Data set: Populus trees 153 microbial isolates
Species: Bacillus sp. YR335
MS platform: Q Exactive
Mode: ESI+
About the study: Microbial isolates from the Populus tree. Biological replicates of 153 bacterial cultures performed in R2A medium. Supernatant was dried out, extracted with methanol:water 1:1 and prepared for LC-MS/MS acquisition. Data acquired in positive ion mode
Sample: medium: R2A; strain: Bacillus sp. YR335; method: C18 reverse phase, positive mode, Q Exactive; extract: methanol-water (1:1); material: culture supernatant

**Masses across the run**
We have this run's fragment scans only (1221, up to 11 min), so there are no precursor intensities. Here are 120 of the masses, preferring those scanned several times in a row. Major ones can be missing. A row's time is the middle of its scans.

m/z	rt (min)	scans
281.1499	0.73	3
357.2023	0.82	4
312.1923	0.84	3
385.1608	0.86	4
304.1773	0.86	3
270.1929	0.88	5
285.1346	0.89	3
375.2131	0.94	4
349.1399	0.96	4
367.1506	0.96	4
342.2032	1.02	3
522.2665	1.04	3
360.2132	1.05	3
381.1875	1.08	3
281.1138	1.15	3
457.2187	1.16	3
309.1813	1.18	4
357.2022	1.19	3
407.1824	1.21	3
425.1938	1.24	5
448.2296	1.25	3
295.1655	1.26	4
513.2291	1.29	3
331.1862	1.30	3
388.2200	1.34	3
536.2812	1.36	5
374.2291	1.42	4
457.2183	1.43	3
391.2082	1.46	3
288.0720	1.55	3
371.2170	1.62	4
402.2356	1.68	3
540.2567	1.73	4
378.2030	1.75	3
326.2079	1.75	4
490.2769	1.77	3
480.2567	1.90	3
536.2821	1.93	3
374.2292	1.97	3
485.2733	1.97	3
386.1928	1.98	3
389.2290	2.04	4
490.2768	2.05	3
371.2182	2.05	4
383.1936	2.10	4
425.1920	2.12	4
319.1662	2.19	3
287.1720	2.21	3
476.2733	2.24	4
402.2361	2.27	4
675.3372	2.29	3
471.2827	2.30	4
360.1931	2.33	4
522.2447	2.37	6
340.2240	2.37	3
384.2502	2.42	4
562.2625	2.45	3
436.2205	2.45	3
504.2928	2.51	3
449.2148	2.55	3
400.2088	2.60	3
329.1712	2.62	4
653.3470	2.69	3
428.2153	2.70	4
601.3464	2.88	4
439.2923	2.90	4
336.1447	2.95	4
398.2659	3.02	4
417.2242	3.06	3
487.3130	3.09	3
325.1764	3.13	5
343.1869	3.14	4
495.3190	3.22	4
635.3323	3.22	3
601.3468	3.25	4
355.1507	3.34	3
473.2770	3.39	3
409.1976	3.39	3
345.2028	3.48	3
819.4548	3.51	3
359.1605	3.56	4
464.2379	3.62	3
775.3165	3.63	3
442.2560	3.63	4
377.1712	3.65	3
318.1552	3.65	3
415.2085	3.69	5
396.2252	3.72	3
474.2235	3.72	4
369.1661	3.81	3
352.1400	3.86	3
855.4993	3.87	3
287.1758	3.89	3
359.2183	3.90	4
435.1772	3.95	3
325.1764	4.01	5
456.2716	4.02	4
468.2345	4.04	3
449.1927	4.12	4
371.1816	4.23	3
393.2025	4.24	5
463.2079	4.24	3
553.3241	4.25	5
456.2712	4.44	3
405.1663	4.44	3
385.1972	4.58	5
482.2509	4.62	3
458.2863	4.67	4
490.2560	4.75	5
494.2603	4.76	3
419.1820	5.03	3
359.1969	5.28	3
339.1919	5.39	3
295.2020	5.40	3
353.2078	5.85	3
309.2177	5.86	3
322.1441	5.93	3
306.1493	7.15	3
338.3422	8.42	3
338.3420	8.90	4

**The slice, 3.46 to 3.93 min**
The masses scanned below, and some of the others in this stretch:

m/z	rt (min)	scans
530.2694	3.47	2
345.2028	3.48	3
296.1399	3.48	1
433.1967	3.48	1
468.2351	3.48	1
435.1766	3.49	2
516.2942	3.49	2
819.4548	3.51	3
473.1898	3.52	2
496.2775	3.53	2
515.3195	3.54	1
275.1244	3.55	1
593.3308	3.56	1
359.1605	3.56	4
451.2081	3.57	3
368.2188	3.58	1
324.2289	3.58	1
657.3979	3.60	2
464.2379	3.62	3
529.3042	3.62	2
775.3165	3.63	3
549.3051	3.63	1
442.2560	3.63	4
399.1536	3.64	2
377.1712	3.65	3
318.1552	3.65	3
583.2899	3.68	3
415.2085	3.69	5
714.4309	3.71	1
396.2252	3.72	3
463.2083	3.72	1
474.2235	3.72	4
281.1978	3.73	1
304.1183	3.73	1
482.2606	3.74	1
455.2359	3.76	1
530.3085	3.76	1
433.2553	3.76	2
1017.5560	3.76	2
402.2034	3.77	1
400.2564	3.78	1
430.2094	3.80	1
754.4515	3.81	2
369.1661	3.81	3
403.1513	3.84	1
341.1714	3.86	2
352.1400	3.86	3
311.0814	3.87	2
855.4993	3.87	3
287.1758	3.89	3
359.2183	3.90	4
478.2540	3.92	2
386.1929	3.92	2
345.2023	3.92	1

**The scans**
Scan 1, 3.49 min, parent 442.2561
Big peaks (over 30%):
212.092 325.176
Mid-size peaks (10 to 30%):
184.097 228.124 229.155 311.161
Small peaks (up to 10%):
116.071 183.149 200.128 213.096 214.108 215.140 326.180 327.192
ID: C21H36N3O7+; most likely C21H35N3O7 as [M+H]+. No structure assigned. Confidence 0.90.
Assigned peaks:
  m/z 116.071 C5H10NO2+
  m/z 183.149 C10H19N2O+
  m/z 184.097 C9H14NO3+
  m/z 200.128 C10H18NO3+
  m/z 212.092 C10H14NO4+
  m/z 214.108 C10H16NO4+
  m/z 215.140 C10H19N2O3+
  m/z 228.124 C11H18NO4+
  m/z 229.155 C11H21N2O3+
  m/z 311.161 C15H23N2O5+
  m/z 325.176 C16H25N2O5+
  m/z 327.192 C16H27N2O5+

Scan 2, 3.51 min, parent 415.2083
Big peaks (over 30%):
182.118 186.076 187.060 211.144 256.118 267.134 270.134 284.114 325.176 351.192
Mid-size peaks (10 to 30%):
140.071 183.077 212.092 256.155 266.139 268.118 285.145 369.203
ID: C19H31N2O8+; most likely C19H30N2O8 as [M+H]+. No structure assigned. Confidence 0.87.
Assigned peaks:
  m/z 140.071 C7H10NO2+
  m/z 182.118 C10H16NO2+
  m/z 183.077 C8H11N2O3+
  m/z 186.076 C8H12NO4+
  m/z 187.060 C8H11O5+
  m/z 211.144 C11H19N2O2+
  m/z 212.092 C10H14NO4+
  m/z 256.118 C12H18NO5+
  m/z 256.155 C13H22NO4+
  m/z 266.139 C14H20NO4+
  m/z 267.134 C13H19N2O4+
  m/z 268.118 C13H18NO5+
  m/z 270.134 C13H20NO5+
  m/z 284.114 C13H18NO6+
  m/z 285.145 C13H21N2O5+
  m/z 325.176 C16H25N2O5+ loss of C3H6O3
  m/z 351.192 C18H27N2O5+ loss of CH2O2 + H2O
  m/z 369.203 C18H29N2O6+ loss of CH2O2

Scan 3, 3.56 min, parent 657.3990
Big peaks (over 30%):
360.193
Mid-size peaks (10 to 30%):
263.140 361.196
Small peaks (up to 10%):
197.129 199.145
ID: Likely CC(C)C(N)C(=O)NC(C(=O)NC(C(=O)N1CCCC1C(=O)N1CCCC1C(=O)NC(Cc1ccccc1)C(=O)O)C(C)C)C(C)C or a close isomer (C34H52N6O7, [M+H]+). Confidence 0.72. Likely class: Polypeptides.
Assigned peaks:
  m/z 197.129 C10H17N2O2+
  m/z 199.145 C10H19N2O2+
  m/z 263.140 C14H19N2O3+
  m/z 360.193 C19H26N3O4+

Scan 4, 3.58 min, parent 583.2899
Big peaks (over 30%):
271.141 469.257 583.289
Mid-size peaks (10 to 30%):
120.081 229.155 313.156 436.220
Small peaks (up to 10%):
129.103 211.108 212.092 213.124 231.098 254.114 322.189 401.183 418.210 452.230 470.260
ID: C29H39N6O7+; most likely C29H38N6O7 as [M+H]+. No structure assigned. Confidence 0.89.
Assigned peaks:
  m/z 211.108 C10H15N2O3+
  m/z 212.092 C10H14NO4+
  m/z 213.124 C10H17N2O3+
  m/z 229.155 C11H21N2O3+
  m/z 254.114 C11H16N3O4+
  m/z 271.141 C11H19N4O4+
  m/z 313.156 C18H21N2O3+
  m/z 401.183 C20H25N4O5+
  m/z 436.220 C20H30N5O6+
  m/z 452.230 C24H30N5O4+
  m/z 469.257 C24H33N6O4+
  m/z 583.289 C29H39N6O7+ precursor

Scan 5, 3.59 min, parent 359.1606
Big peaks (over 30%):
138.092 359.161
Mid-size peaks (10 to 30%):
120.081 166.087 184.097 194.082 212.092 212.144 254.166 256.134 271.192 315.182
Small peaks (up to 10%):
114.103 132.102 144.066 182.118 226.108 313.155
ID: C19H23N2O5+; most likely C19H22N2O5 as [M+H]+. No structure assigned. Confidence 0.82.
Assigned peaks:
  m/z 132.102 C6H14NO2+
  m/z 138.092 C8H12NO+
  m/z 144.066 C6H10NO3+
  m/z 166.087 C9H12NO2+
  m/z 182.118 C10H16NO2+
  m/z 184.097 C9H14NO3+
  m/z 194.082 C10H12NO3+
  m/z 212.092 C10H14NO4+
  m/z 212.144 C15H18N+
  m/z 226.108 C11H16NO4+
  m/z 256.134 C16H18NO2+
  m/z 313.155 C18H21N2O3+ loss of CH2O2
  m/z 359.161 C19H23N2O5+ precursor

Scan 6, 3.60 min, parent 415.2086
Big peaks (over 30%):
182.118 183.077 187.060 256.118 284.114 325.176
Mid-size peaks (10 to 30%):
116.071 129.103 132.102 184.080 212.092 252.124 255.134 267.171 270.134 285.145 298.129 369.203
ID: C19H31N2O8+; most likely C19H30N2O8 as [M+H]+. No structure assigned. Confidence 0.88. Likely class: Carboxylic acids and derivatives.
Assigned peaks:
  m/z 116.071 C5H10NO2+
  m/z 132.102 C6H14NO2+
  m/z 182.118 C10H16NO2+
  m/z 183.077 C8H11N2O3+
  m/z 187.060 C8H11O5+
  m/z 212.092 C10H14NO4+
  m/z 252.124 C13H18NO4+
  m/z 255.134 C12H19N2O4+
  m/z 256.118 C12H18NO5+
  m/z 267.171 C14H23N2O3+
  m/z 270.134 C13H20NO5+
  m/z 284.114 C13H18NO6+
  m/z 285.145 C13H21N2O5+
  m/z 298.129 C14H20NO6+
  m/z 325.176 C16H25N2O5+ loss of C3H6O3
  m/z 369.203 C18H29N2O6+ loss of CH2O2

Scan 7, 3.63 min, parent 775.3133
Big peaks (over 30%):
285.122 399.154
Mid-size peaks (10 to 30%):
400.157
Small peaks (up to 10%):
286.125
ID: Composition C38H48N4NaO12+; not identified further. Confidence 0.98. Likely class: Carboxylic acids and derivatives.
Assigned peaks:
  m/z 285.122 C14H18N2NaO3+
  m/z 399.154 C19H24N2NaO6+

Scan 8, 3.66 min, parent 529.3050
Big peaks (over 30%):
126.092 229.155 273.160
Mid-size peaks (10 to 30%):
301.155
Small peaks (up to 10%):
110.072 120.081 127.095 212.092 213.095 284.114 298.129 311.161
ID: Small ions: 126.092 C7H12NO+, 110.072 C5H8N3+. Ranked ion formulas (unconfirmed): C25H45N4O6S+ 0.20. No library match.

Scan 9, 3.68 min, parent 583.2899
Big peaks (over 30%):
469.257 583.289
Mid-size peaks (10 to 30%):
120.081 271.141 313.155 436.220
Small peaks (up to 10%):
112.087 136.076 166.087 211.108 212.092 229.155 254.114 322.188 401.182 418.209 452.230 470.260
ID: C29H39N6O7+; most likely C29H38N6O7 as [M+H]+. No structure assigned. Confidence 0.89.
Assigned peaks:
  m/z 112.087 C5H10N3+
  m/z 136.076 C8H10NO+
  m/z 166.087 C9H12NO2+
  m/z 211.108 C10H15N2O3+
  m/z 212.092 C10H14NO4+
  m/z 229.155 C11H21N2O3+
  m/z 254.114 C11H16N3O4+
  m/z 271.141 C11H19N4O4+
  m/z 313.155 C18H21N2O3+
  m/z 322.188 C15H24N5O3+
  m/z 401.182 C20H25N4O5+
  m/z 418.209 C20H28N5O5+
  m/z 436.220 C20H30N5O6+
  m/z 452.230 C24H30N5O4+
  m/z 469.257 C24H33N6O4+
  m/z 583.289 C29H39N6O7+ precursor

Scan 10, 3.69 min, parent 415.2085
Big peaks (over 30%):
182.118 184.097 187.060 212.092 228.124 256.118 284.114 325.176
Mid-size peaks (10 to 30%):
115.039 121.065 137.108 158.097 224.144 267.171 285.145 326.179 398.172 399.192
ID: C19H31N2O8+; most likely C19H30N2O8 as [M+H]+. No structure assigned. Confidence 0.87. Likely class: Carboxylic acids and derivatives.
Assigned peaks:
  m/z 115.039 C5H7O3+
  m/z 121.065 C8H9O+
  m/z 137.108 C8H13N2+
  m/z 158.097 C11H12N+
  m/z 182.118 C10H16NO2+
  m/z 184.097 C9H14NO3+
  m/z 187.060 C8H11O5+
  m/z 212.092 C10H14NO4+
  m/z 224.144 C16H18N+
  m/z 228.124 C11H18NO4+
  m/z 256.118 C12H18NO5+
  m/z 267.171 C14H23N2O3+
  m/z 284.114 C13H18NO6+
  m/z 285.145 C13H21N2O5+
  m/z 325.176 C16H25N2O5+ loss of C3H6O3

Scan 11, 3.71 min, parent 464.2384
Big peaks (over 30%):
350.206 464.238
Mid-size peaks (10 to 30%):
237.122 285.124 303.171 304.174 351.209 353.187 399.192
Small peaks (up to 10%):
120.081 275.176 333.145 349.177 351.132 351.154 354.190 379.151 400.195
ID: This mass peaks at the same time as that of scan 1, and the two masses fit one molecule, C21H35N3O7, as [M+H]+ there and [M+Na]+ here. So this ion is probably C21H35N3NaO7+.
Assigned peaks:
  m/z 237.122 C10H18N2NaO3+
  m/z 275.176 C16H23N2O2+
  m/z 303.171 C17H23N2O3+
  m/z 349.177 C18H25N2O5+
  m/z 350.206 C16H29N3NaO4+
  m/z 351.154 C15H24N2NaO6+
  m/z 464.238 C21H35N3NaO7+ precursor

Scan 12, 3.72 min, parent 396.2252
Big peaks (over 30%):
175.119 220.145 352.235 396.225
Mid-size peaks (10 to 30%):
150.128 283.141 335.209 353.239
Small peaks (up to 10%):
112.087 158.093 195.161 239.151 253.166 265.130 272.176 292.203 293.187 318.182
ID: Losses from the precursor: CO2 to 352.235. Small ions: 158.093 C6H12N3O2+, 150.128 C10H16N+, 112.087 C5H10N3+. Ranked ion formulas (unconfirmed): C18H30N5O5+ 0.42. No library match.

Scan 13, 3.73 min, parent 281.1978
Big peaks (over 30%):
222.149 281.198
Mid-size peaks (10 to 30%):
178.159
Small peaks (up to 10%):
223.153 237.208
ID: Formula only (level 4): C14H24N4O2, [M+H]+.
Assigned peaks:
  m/z 178.159 C12H20N+
  m/z 222.149 C13H20NO2+ loss of CH5N3
  m/z 237.208 C13H25N4+ loss of CO2
  m/z 281.198 C14H25N4O2+ precursor

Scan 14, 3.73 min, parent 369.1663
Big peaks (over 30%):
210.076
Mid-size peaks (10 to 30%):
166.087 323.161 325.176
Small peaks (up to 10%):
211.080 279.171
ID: C17H25N2O7+; most likely C17H24N2O7 as [M+H]+. No structure assigned. Confidence 0.89. Likely class: Carboxylic acids and derivatives.
Assigned peaks:
  m/z 166.087 C9H12NO2+
  m/z 210.076 C10H12NO4+
  m/z 279.171 C15H23N2O3+ loss of C2H2O4
  m/z 323.161 C16H23N2O5+ loss of CH2O2
  m/z 325.176 C16H25N2O5+ loss of CO2

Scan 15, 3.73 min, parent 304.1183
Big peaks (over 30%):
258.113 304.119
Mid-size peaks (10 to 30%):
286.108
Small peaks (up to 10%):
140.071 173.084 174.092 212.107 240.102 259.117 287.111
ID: Composition C16H18NO5+; not identified further. Confidence 0.99. Likely class: Carboxylic acids and derivatives.
Assigned peaks:
  m/z 140.071 C7H10NO2+
  m/z 173.084 C11H11NO+•
  m/z 174.092 C11H12NO+
  m/z 212.107 C14H14NO+ loss of C2H4O4
  m/z 240.102 C15H14NO2+ loss of CH2O2 + H2O
  m/z 258.113 C15H16NO3+ loss of CH2O2
  m/z 286.108 C16H16NO4+ loss of H2O
  m/z 304.119 C16H18NO5+ precursor

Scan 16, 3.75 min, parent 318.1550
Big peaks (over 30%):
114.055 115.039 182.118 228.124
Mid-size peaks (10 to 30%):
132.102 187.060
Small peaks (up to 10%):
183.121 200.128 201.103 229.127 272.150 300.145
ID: C14H24NO7+; most likely C14H23NO7 as [M+H]+. No structure assigned. Confidence 0.99. Likely class: Carboxylic acids and derivatives.
Assigned peaks:
  m/z 114.055 C5H8NO2+
  m/z 115.039 C5H7O3+
  m/z 132.102 C6H14NO2+
  m/z 182.118 C10H16NO2+
  m/z 187.060 C8H11O5+
  m/z 200.128 C10H18NO3+
  m/z 228.124 C11H18NO4+ loss of C3H6O3
  m/z 272.150 C13H22NO5+ loss of CH2O2
  m/z 300.145 C14H22NO6+ loss of H2O

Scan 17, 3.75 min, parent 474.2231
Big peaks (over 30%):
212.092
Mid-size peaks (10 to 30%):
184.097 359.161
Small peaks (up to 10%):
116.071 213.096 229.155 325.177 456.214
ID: Ranked ion formulas (unconfirmed): C24H32N3O7+ 0.65. Top candidate: [M+H]+ of C24H31N3O7. Under C24H32N3O7+: peaks explained: 456.214 C24H30N3O6+, 359.161 C19H23N2O5+, 325.177 C16H25N2O5+, 229.155 C11H21N2O3+, 212.092 C10H14NO4+, 184.097 C9H14NO3+, 116.071 C5H10NO2+. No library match.

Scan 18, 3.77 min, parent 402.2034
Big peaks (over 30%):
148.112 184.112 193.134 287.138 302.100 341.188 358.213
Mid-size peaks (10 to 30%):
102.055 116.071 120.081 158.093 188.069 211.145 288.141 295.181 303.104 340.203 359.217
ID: Losses from the precursor: CO2 to 358.213. Small ions: 158.093 C6H12N3O2+, 148.112 C10H14N+, 116.071 C5H10NO2+, 102.055 C4H8NO2+. No formula scored well. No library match.

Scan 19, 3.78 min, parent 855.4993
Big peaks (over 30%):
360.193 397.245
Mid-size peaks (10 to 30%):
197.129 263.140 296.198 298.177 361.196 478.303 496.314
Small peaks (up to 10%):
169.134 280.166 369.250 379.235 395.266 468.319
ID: Tentatively CC(C)C(NC(=O)C(NC(=O)C1CCCN1C(=O)C(N)C(C)O)C(C)C)C(=O)NC(C(=O)N1CCCC1C(=O)N1CCCC1C(=O)NC(Cc1ccccc1)C(=O)O)C(C)C or a related isomer (C43H66N8O10, [M+H]+). Confidence 0.63. Likely class: Polypeptides.
Assigned peaks:
  m/z 169.134 C9H17N2O+
  m/z 197.129 C10H17N2O2+
  m/z 263.140 C14H19N2O3+
  m/z 280.166 C14H22N3O3+
  m/z 296.198 C15H26N3O3+

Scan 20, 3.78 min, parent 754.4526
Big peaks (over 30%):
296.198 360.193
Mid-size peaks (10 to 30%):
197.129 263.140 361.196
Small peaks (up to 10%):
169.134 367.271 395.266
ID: C39H60N7O8+; most likely C39H59N7O8 as [M+H]+. No structure assigned. Confidence 0.88. Likely class: Polypeptides.
Ranked candidates for C39H59N7O8 [M+H]+:
  CC(C)C(N)C(=O)N1CCCC1C(=O)NC(C(=O)NC(C(=O)N1CCCC1C(=O)N1CCCC1C(=O)NC(Cc1ccccc1)C(=O)O)C(C)C)C(C)C (in silico) 0.12
  not listed 0.88
Assigned peaks:
  m/z 169.134 C9H17N2O+
  m/z 197.129 C10H17N2O2+
  m/z 263.140 C14H19N2O3+
  m/z 296.198 C15H26N3O3+
  m/z 367.271 C19H35N4O3+
  m/z 395.266 C20H35N4O4+

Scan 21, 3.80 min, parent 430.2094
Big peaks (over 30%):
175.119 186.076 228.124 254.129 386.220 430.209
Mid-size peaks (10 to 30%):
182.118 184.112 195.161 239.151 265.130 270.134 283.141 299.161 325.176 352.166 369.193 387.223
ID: Losses from the precursor: CO2 to 386.220. No formula scored well. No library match.

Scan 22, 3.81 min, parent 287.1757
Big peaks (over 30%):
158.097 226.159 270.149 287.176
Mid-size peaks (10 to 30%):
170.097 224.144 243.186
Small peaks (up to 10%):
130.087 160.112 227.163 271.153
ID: C17H23N2O2+; most likely C17H22N2O2 as [M+H]+. No structure assigned. Confidence 0.86.
Assigned peaks:
  m/z 130.087 C6H12NO2+
  m/z 158.097 C11H12N+
  m/z 160.112 C11H14N+
  m/z 170.097 C12H12N+
  m/z 224.144 C16H18N+ loss of CH5NO2
  m/z 226.159 C16H20N+ loss of CH3NO2
  m/z 243.186 C16H23N2+ loss of CO2
  m/z 270.149 C17H20NO2+ loss of NH3
  m/z 287.176 C17H23N2O2+ precursor

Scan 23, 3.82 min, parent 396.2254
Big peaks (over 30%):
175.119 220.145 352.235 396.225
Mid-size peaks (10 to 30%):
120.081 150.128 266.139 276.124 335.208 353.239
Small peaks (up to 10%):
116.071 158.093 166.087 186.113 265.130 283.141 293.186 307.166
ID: Losses from the precursor: CO2 to 352.235. Small ions: 166.087 C9H12NO2+, 158.093 C6H12N3O2+, 150.128 C10H16N+, 116.071 C5H10NO2+. No formula scored well. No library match.

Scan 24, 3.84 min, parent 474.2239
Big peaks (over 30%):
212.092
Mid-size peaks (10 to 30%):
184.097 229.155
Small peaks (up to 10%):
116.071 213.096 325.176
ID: Ranked ion formulas (unconfirmed): C24H32N3O7+ 0.74. Top candidate: [M+H]+ of C24H31N3O7. Under C24H32N3O7+: assigned product ions: 325.176 C16H25N2O5+, 229.155 C11H21N2O3+, 212.092 C10H14NO4+, 184.097 C9H14NO3+, 116.071 C5H10NO2+. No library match.

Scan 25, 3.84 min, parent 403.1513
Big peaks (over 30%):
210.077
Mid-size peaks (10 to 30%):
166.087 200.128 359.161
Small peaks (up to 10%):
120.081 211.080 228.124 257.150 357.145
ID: C20H23N2O7+; most likely C20H22N2O7 as [M+H]+. No structure assigned. Confidence 0.87. Likely class: Carboxylic acids and derivatives.
Assigned peaks:
  m/z 166.087 C9H12NO2+
  m/z 200.128 C10H18NO3+
  m/z 210.077 C10H12NO4+
  m/z 228.124 C11H18NO4+
  m/z 357.145 C19H21N2O5+ loss of CH2O2
  m/z 359.161 C19H23N2O5+ loss of CO2

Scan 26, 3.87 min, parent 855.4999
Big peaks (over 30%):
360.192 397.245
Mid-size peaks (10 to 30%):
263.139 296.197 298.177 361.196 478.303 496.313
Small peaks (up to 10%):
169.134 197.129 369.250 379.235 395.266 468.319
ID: Tentatively CC(C)C(NC(=O)C(NC(=O)C1CCCN1C(=O)C(N)C(C)O)C(C)C)C(=O)NC(C(=O)N1CCCC1C(=O)N1CCCC1C(=O)NC(Cc1ccccc1)C(=O)O)C(C)C or a related isomer (C43H66N8O10, [M+H]+). Confidence 0.62. Likely class: Polypeptides.
Assigned peaks:
  m/z 169.134 C9H17N2O+
  m/z 197.129 C10H17N2O2+
  m/z 263.139 C14H19N2O3+
  m/z 296.197 C15H26N3O3+
  m/z 468.319 C23H42N5O5+

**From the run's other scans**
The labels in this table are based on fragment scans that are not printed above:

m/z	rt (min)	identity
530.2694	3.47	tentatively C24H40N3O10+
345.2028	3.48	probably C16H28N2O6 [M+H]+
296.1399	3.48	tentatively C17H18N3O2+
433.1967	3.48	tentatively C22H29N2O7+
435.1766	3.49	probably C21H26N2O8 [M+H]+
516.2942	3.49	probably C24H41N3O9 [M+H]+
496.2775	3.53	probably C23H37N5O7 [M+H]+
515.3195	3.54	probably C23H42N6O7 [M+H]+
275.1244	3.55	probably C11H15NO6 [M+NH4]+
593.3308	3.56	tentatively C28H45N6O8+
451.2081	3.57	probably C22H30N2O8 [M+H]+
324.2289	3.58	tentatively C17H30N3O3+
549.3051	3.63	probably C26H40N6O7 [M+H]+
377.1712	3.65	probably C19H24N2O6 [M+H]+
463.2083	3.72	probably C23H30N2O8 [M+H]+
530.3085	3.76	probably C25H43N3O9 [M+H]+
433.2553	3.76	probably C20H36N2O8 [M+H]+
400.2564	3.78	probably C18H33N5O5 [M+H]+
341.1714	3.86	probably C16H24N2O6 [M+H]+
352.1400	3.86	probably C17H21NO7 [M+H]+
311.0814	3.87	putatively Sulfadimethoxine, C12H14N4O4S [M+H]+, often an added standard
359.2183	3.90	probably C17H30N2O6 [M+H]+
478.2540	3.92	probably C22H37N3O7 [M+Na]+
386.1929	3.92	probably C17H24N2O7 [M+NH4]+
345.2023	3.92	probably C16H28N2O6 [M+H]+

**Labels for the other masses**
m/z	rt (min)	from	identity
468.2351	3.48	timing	probably [M+NH4]+ of the molecule that gives 451.2081 (C22H30N2O8)
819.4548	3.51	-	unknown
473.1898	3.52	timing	probably [M+Na]+ of the molecule that gives 451.2081 (C22H30N2O8)
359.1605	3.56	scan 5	probably C19H22N2O5 [M+H]+
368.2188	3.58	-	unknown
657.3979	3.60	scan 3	likely CC(C)C(N)C(=O)NC(C(=O)NC(C(=O)N1CCCC1C(=O)N1CCCC1C(=O)NC(Cc1ccccc1)C(=O)O)C(C)C)C(C)C or an isomer, C34H52N6O7 [M+H]+
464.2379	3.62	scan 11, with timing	probably [M+Na]+ of the molecule that gives 442.2560 (C21H35N3O7)
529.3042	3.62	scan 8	unknown
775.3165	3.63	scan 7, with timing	probably [2M+Na]+ of the molecule that gives 377.1712 (C19H24N2O6)
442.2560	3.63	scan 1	probably C21H35N3O7 [M+H]+
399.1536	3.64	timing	probably [M+Na]+ of the molecule that gives 377.1712 (C19H24N2O6)
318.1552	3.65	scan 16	probably C14H23NO7 [M+H]+
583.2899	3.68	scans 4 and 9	probably C29H38N6O7 [M+H]+
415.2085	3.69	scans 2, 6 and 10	probably C19H30N2O8 [M+H]+
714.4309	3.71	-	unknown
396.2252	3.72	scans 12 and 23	unknown
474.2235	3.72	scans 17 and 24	unknown
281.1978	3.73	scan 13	probably C14H24N4O2 [M+H]+
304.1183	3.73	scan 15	C16H18NO5+
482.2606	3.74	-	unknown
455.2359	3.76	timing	probably [M+Na]+ of the molecule that gives 433.2553 (C20H36N2O8)
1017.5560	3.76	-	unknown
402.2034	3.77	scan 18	unknown
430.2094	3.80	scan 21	unknown
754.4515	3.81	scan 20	probably C39H59N7O8 [M+H]+
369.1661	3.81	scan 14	probably C17H24N2O7 [M+H]+
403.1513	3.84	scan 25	probably C20H22N2O7 [M+H]+
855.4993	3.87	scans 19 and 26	tentatively CC(C)C(NC(=O)C(NC(=O)C1CCCN1C(=O)C(N)C(C)O)C(C)C)C(=O)NC(C(=O)N1CCCC1C(=O)N1CCCC1C(=O)NC(Cc1ccccc1)C(=O)O)C(C)C or an isomer, C43H66N8O10 [M+H]+
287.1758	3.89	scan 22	probably C17H22N2O2 [M+H]+

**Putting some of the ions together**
- At 3.57 min, 3 masses probably come from one molecule, C22H30N2O8: 451.2081 [M+H]+, 473.1898 [M+Na]+ and 468.2351 [M+NH4]+.
- At 3.63 min, 2 masses probably come from one molecule, C21H35N3O7: 442.2560 [M+H]+ and 464.2379 [M+Na]+.
- At 3.65 min, 3 masses probably come from one molecule, C19H24N2O6: 377.1712 [M+H]+, 399.1536 [M+Na]+ and 775.3165 [2M+Na]+.
- At 3.76 min, 2 masses probably come from one molecule, C20H36N2O8: 433.2553 [M+H]+ and 455.2359 [M+Na]+.